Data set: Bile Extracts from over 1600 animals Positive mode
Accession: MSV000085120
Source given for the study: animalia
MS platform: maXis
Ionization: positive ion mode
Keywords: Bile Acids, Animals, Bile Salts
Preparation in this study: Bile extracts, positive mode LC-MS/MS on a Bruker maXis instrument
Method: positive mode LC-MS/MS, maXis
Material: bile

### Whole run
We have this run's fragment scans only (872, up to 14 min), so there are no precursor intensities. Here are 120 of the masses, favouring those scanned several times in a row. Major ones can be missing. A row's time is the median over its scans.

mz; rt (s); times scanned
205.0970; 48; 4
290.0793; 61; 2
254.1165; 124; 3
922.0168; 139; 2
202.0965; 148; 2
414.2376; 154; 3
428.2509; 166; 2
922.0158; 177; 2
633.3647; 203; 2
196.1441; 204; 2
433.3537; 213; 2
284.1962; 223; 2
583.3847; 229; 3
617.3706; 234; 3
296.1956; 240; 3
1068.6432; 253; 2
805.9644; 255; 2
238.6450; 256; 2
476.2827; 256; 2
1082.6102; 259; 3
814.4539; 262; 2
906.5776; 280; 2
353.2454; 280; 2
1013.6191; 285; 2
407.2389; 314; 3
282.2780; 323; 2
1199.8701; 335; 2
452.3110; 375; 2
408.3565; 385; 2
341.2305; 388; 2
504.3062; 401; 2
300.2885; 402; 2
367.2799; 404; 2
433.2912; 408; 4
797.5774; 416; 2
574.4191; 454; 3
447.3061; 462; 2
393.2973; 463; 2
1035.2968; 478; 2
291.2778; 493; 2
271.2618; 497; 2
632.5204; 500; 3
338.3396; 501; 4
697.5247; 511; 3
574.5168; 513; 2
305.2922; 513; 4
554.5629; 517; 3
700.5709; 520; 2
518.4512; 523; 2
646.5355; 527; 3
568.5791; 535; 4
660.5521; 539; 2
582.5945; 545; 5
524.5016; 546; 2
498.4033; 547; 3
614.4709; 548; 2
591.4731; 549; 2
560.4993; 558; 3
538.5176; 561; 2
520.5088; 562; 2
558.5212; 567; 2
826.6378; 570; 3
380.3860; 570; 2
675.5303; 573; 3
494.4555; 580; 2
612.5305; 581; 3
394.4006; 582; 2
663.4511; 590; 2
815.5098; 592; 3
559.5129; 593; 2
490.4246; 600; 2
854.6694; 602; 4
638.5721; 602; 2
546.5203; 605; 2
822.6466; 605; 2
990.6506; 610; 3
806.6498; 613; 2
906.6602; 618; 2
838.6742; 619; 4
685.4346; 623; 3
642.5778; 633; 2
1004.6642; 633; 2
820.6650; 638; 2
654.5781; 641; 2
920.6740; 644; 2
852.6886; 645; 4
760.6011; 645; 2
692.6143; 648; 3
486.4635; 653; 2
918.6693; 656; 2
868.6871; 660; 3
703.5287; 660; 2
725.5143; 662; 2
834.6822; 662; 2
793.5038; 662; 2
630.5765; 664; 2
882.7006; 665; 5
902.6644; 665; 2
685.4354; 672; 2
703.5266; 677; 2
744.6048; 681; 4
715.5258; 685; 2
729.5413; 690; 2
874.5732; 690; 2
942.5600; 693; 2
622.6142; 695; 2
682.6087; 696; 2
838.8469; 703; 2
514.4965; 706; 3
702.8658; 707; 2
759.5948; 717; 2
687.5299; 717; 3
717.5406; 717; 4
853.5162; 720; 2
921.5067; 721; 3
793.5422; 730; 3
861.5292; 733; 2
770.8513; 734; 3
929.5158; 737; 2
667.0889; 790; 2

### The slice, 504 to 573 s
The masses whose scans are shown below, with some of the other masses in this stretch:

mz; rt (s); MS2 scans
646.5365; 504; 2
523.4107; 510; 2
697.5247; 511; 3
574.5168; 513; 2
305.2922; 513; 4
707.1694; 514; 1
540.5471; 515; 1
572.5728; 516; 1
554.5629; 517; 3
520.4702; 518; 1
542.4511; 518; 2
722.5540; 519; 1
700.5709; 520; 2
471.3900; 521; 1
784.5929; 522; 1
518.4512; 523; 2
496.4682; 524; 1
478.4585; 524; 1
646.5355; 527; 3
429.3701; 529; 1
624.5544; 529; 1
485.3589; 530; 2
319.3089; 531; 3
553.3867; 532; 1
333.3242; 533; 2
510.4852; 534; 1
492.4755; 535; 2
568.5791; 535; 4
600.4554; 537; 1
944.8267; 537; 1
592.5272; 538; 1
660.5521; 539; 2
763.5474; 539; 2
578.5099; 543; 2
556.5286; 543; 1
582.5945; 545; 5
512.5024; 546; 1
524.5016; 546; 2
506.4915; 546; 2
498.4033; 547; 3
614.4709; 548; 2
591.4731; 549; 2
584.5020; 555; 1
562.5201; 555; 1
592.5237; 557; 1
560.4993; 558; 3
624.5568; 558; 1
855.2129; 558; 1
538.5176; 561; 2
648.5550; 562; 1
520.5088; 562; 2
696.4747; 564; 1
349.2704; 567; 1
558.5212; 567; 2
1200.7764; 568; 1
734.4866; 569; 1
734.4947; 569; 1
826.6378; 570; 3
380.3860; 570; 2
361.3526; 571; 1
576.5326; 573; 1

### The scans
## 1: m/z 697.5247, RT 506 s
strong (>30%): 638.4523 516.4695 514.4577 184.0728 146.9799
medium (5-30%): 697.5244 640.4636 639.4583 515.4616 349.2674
C37H75N2NaO6P+; most likely C37H75N2O6P as [M+Na]+. No structure assigned. Estimated probability 0.86.
Fragment ions:
697.5244 precursor
640.4636 C34H68NNaO6P+
638.4523 C34H66NNaO6P+

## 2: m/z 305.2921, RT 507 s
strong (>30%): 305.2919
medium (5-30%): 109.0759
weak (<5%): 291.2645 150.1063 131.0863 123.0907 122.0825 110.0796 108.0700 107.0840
Tentative composition C20H37N2+. This scan alone may not settle the call. Estimated probability 0.83.
Fragment ions:
305.2919 precursor
123.0907 C7H11N2+
122.0825 C7H10N2+•
109.0759 C6H9N2+
107.0840 C8H11+
Possible structures for C20H36N2 [M+H]+ (probability):
31% 4-N-tetradecylbenzene-1,4-diamine, CCCCCCCCCCCCCCNc1ccc(N)cc1
69% not listed

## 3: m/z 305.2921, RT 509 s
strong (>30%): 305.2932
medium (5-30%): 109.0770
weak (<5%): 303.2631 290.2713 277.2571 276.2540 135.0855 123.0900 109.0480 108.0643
Tentative composition C20H37N2+. This scan alone may not settle the call.

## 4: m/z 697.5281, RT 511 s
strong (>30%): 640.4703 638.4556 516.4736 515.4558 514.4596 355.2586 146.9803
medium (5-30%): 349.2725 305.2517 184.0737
C37H75N2NaO6P+; most likely C37H75N2O6P as [M+Na]+. No structure assigned. This scan alone may not settle the call. Estimated probability 0.72.

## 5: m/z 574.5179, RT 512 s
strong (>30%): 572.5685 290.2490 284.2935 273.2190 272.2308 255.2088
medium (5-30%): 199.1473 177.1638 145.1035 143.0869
C37H68NO3+; most likely C37H67NO3 as [M+H]+. No structure assigned.

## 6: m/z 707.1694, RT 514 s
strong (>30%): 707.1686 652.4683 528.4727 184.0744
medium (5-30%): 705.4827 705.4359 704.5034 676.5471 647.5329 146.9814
Reads as siloxane background ion. This scan alone may not settle the call. Estimated probability 0.93.

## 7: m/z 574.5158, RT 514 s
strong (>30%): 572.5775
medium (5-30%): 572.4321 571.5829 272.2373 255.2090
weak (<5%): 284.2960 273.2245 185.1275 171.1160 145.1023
Tentative composition C37H68NO3+. Much of the strong signal is not assigned to this ion.

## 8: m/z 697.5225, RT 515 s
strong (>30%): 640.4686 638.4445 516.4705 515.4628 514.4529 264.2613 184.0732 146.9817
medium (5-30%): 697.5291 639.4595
Tentative composition C37H75N2NaO6P+. Estimated probability 0.64.
Fragment ions:
697.5291 precursor
146.9817 C2H5NaO4P+

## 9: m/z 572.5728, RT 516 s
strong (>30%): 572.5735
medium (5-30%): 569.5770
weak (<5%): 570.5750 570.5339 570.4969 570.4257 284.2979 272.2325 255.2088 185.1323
Not annotated.

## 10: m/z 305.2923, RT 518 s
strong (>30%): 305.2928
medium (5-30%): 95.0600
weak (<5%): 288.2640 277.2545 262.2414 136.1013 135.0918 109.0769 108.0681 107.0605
Tentative composition C20H37N2+. This scan alone may not settle the call. Estimated probability 0.73.
Fragment ions:
305.2928 precursor
135.0918 C8H11N2+
108.0681 C6H8N2+•
107.0605 C6H7N2+
95.0600 C5H7N2+
Possible structures for C20H36N2 [M+H]+ (probability):
27% 4-N-tetradecylbenzene-1,4-diamine, CCCCCCCCCCCCCCNc1ccc(N)cc1
73% not listed

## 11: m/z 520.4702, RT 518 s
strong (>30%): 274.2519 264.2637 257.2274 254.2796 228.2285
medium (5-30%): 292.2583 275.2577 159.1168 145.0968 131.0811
Small ions: 159.1168 C12H15+.

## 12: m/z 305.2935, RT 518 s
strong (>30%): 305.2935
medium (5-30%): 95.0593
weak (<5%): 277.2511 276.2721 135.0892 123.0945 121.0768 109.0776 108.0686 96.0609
Tentative composition C20H37N2+. This scan alone may not settle the call. Estimated probability 0.81.
Fragment ions:
305.2935 precursor
108.0686 C6H8N2+•
95.0593 C5H7N2+
Possible structures for C20H36N2 [M+H]+ (probability):
31% 4-N-tetradecylbenzene-1,4-diamine, CCCCCCCCCCCCCCNc1ccc(N)cc1
69% not listed

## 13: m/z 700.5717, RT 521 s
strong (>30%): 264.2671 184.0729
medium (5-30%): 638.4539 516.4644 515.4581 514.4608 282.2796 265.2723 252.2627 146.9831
[M+H]+ of HexCer 18:1;O2/16:0, C40H77NO8 (rule-based lipid annotation).
Fragment ions:
282.2796 C18H36NO+
264.2671 C18H34N+

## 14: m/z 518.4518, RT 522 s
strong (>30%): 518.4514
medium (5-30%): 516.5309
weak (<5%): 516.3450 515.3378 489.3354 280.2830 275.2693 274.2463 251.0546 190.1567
The ion is C31H61NNaO3+. Another ion of the same compound would help confirm this.

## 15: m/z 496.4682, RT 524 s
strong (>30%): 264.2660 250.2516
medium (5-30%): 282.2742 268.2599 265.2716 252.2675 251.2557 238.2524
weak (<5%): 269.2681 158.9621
Tentatively the lipid Cer 31:1;O2 (C31H61NO3, [M+H]+). Estimated probability 0.52.
Fragment ions:
264.2660 C18H34N+
252.2675 C17H34N+
250.2516 C17H32N+
238.2524 C16H32N+

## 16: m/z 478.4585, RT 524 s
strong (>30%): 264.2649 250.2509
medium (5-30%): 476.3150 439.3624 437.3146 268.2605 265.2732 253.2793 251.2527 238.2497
Fragments are those of a ceramide. Mass fits Cer 31:1;O2, C31H61NO3, as [M+H-H2O]+.
Fragment ions:
268.2605 C17H34NO+
250.2509 C17H32N+

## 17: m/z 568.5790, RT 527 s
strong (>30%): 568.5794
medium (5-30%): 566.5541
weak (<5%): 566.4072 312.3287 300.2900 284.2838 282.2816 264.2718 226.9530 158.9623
Reads as inorganic or metal-containing ion. This scan alone may not settle the call. Estimated probability 0.73.

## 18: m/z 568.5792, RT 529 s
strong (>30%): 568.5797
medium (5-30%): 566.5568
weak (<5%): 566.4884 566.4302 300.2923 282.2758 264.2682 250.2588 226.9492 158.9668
Reads as inorganic or metal-containing ion. This scan alone may not settle the call. Estimated probability 0.76.

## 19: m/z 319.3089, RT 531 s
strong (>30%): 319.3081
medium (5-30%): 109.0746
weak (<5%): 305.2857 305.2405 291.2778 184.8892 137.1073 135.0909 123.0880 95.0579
Tentative composition C21H39N2+.

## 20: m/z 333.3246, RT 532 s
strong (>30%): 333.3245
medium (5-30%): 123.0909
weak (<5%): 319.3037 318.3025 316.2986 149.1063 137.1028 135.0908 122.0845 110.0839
The ion is C22H41N2+. Estimated probability 0.99.
Fragment ions:
333.3245 precursor
318.3025 C21H38N2+•
316.2986 C22H38N+
149.1063 C9H13N2+
135.0908 C8H11N2+
123.0909 C7H11N2+
122.0845 C7H10N2+•

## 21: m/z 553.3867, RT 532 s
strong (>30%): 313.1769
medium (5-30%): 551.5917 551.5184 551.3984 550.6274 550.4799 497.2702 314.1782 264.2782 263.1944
Tentative composition C30H58NaO5S+. This scan alone may not settle the call. Much of the strong signal is not assigned to this ion.

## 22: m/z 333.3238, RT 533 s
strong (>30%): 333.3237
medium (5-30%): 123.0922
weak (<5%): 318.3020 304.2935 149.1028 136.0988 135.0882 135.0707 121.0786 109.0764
C22H41N2+; most likely C22H40N2 as [M+H]+. No structure assigned. Estimated probability 0.77.
Fragment ions:
333.3237 precursor
318.3020 C21H38N2+•
136.0988 C8H12N2+•
123.0922 C7H11N2+
109.0764 C6H9N2+

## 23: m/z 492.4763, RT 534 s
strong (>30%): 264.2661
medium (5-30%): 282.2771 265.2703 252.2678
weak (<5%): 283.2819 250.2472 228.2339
Cer 18:1;O2/14:0, C32H63NO3, [M+H-H2O]+; ceramide by its class-specific fragments. Double-bond positions are not determined.
Fragment ions:
282.2771 C18H36NO+
264.2661 C18H34N+
252.2678 C17H34N+

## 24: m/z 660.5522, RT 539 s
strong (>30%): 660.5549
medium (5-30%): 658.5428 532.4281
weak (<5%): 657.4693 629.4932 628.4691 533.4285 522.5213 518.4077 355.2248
Tentative composition C41H74NO5+.

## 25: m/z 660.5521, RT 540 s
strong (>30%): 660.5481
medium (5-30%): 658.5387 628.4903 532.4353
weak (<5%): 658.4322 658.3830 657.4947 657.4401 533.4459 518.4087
Unassigned.

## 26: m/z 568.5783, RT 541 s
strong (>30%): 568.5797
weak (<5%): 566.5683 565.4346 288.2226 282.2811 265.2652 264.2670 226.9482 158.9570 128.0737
Reads as inorganic or metal-containing ion. This scan alone may not settle the call. Estimated probability 0.68.

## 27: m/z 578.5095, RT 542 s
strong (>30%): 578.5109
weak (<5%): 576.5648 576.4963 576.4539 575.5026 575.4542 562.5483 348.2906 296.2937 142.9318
The ion is C34H69NNaO4+. Another ion of the same compound would help confirm this.

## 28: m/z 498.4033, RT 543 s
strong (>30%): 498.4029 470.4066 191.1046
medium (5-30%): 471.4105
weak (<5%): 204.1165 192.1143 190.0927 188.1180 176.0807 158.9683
Mass differences fit CO to 470.4066. Candidate ion formulas, none certain: C31H52N3O2+ 0.48.

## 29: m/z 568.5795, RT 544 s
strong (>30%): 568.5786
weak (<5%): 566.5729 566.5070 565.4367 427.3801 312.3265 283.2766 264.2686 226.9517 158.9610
Reads as inorganic or metal-containing ion. This scan alone may not settle the call. Estimated probability 0.62.

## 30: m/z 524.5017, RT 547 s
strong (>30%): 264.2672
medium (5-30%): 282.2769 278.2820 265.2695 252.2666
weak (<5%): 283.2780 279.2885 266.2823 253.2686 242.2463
Level 3: Cer 18:1;O2/15:0 | C33H65NO3 | [M+H]+.
Fragment ions:
282.2769 C18H36NO+
278.2820 C19H36N+
264.2672 C18H34N+
252.2666 C17H34N+

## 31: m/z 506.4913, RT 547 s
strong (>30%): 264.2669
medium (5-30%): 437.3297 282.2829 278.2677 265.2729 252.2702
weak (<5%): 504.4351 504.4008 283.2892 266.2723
Level 3: Cer 18:1;O2/15:0 | C33H65NO3 | [M+H-H2O]+.
Fragment ions:
264.2669 C18H34N+

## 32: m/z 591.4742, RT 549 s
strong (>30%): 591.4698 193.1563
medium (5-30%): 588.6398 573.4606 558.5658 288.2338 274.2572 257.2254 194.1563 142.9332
Mass differences fit H2O to 573.4606.

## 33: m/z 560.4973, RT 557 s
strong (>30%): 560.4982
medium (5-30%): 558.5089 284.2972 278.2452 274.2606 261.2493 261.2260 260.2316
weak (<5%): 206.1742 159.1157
Small ions: 159.1157 C12H15+.

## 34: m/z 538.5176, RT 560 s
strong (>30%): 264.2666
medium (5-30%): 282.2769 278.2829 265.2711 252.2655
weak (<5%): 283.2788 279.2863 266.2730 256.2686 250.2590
ceramide; Cer 18:1;O2/16:0; C34H67NO3; [M+H]+.
Fragment ions:
282.2769 C18H36NO+
278.2829 C19H36N+
264.2666 C18H34N+

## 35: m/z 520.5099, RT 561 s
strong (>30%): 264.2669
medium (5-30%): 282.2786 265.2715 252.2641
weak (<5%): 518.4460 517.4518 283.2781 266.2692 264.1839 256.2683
Level 3: Cer 18:1;O2/16:0 | C34H67NO3 | [M+H-H2O]+.
Fragment ions:
282.2786 C18H36NO+
264.2669 C18H34N+

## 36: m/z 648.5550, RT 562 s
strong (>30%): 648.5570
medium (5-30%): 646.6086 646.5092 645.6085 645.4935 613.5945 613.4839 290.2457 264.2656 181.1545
Tentative composition C40H74NO5+.

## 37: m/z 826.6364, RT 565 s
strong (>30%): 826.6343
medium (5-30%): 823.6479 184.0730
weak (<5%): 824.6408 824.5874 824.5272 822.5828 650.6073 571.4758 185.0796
Mass differences fit C6H8O6 to 650.6073.

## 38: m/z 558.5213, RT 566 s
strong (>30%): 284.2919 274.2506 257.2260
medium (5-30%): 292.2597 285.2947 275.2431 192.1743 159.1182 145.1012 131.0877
Tentatively the lipid Cer 37:3;O2 (C37H69NO3, [M+H-H2O]+). Estimated probability 0.57.
Fragment ions:
284.2919 C18H38NO+
274.2506 C19H32N+
257.2260 C19H29+
192.1743 C13H22N+
145.1012 C11H13+

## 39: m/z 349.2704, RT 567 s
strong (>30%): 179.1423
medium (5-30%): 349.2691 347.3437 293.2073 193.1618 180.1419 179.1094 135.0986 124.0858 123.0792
Tentative composition C22H37O3+. This scan alone may not settle the call. Estimated probability 0.70.
Fragment ions:
349.2691 precursor
179.1423 C12H19O+
123.0792 C8H11O+
Possible structures for C22H36O3 [M+H]+ (probability):
14% CCCC=Cc1oc(CCCCCCCCCCC(=O)O)c(C)c1C
8% 12,15-Epoxy-13,14-dimethyleicosa-10,12,14-trienoic acid, CCCCCc1oc(C=CCCCCCCCCC(=O)O)c(C)c1C
78% not listed

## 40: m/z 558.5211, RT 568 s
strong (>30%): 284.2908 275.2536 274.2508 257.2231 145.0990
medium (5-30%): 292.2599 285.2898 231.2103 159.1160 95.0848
Small ions: 159.1160 C12H15+, 95.0848 C7H11+.

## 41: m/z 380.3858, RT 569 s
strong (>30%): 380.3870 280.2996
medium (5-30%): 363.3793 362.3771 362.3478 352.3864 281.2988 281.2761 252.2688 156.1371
Tentative composition C25H50NO+. Estimated probability 0.78.
Fragment ions:
380.3870 precursor
362.3771 C25H48N+
280.2996 C19H38N+
252.2688 C17H34N+
156.1371 C9H18NO+

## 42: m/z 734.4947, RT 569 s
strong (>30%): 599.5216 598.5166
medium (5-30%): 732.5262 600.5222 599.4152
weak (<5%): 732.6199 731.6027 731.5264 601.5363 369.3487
Tentative composition C38H73NO10P+.

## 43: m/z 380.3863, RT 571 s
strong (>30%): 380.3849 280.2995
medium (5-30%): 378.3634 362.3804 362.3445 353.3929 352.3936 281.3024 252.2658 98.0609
Tentative composition C25H50NO+. Estimated probability 0.81.
Fragment ions:
380.3849 precursor
352.3936 C24H50N+
280.2995 C19H38N+
252.2658 C17H34N+
98.0609 C5H8NO+

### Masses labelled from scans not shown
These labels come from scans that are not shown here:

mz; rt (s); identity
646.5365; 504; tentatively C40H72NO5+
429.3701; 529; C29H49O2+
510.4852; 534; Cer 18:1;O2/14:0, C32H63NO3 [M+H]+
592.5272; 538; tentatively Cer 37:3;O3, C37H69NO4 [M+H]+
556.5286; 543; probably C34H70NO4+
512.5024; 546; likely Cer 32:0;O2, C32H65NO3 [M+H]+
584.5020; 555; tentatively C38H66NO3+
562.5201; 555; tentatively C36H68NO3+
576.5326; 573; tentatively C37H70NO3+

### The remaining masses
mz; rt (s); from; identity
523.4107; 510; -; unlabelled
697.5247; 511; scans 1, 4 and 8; probably C37H75N2O6P [M+Na]+
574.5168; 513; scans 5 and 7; probably C37H67NO3 [M+H]+
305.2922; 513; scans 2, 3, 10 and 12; tentatively C20H37N2+
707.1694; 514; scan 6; probably a siloxane background ion
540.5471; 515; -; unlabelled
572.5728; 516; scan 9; unlabelled
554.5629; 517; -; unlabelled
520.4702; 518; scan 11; unlabelled
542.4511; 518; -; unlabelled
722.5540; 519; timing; probably [M+Na]+ of the molecule that gives 700.5709 (HexCer 18:1;O2/16:0)
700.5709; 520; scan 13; HexCer 18:1;O2/16:0, C40H77NO8 [M+H]+
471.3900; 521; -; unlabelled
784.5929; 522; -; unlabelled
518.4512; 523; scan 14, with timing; probably [M+Na]+ of the molecule that gives 496.4682 (tentatively Cer 31:1;O2)
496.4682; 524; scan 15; tentatively Cer 31:1;O2, C31H61NO3 [M+H]+
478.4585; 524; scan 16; Cer 31:1;O2, C31H61NO3 [M+H-H2O]+
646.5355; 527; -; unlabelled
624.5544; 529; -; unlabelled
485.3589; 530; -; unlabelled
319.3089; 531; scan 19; tentatively C21H39N2+
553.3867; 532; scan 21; tentatively C30H58NaO5S+ (the spectrum may be mixed)
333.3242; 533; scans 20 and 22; probably C22H40N2 [M+H]+
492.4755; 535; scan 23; Cer 18:1;O2/14:0, C32H63NO3 [M+H-H2O]+
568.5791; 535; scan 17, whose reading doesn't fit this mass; unlabelled
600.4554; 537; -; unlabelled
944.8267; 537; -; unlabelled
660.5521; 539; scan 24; tentatively C41H74NO5+
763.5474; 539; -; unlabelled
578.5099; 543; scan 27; probably C34H69NNaO4+
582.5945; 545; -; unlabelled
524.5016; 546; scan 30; Cer 18:1;O2/15:0, C33H65NO3 [M+H]+
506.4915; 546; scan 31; Cer 18:1;O2/15:0, C33H65NO3 [M+H-H2O]+
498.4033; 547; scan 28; unlabelled
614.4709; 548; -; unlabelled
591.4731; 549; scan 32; unlabelled
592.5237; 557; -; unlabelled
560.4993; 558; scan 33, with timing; probably [M+Na]+ of the molecule that gives 538.5176 (Cer 18:1;O2/16:0)
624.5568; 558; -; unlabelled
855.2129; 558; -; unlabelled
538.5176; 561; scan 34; Cer 18:1;O2/16:0, C34H67NO3 [M+H]+
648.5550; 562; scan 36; tentatively C40H74NO5+
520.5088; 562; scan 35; Cer 18:1;O2/16:0, C34H67NO3 [M+H-H2O]+
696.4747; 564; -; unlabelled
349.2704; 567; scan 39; tentatively C22H37O3+
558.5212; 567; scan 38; tentatively Cer 37:3;O2, C37H69NO3 [M+H-H2O]+
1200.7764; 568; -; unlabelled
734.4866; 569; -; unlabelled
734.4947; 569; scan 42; tentatively C38H73NO10P+
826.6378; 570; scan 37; unlabelled
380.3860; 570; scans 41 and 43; tentatively C25H50NO+
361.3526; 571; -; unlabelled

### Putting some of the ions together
- At 520 s, 2 masses probably come from one molecule, HexCer 18:1;O2/16:0 (C40H77NO8): 700.5709 [M+H]+ and 722.5540 [M+Na]+.
- At 524 s, 2 masses probably come from one molecule, tentatively Cer 31:1;O2 (C31H61NO3): 496.4682 [M+H]+ and 518.4512 [M+Na]+.
- At 561 s, 2 masses probably come from one molecule, Cer 18:1;O2/16:0 (C34H67NO3): 538.5176 [M+H]+ and 560.4993 [M+Na]+.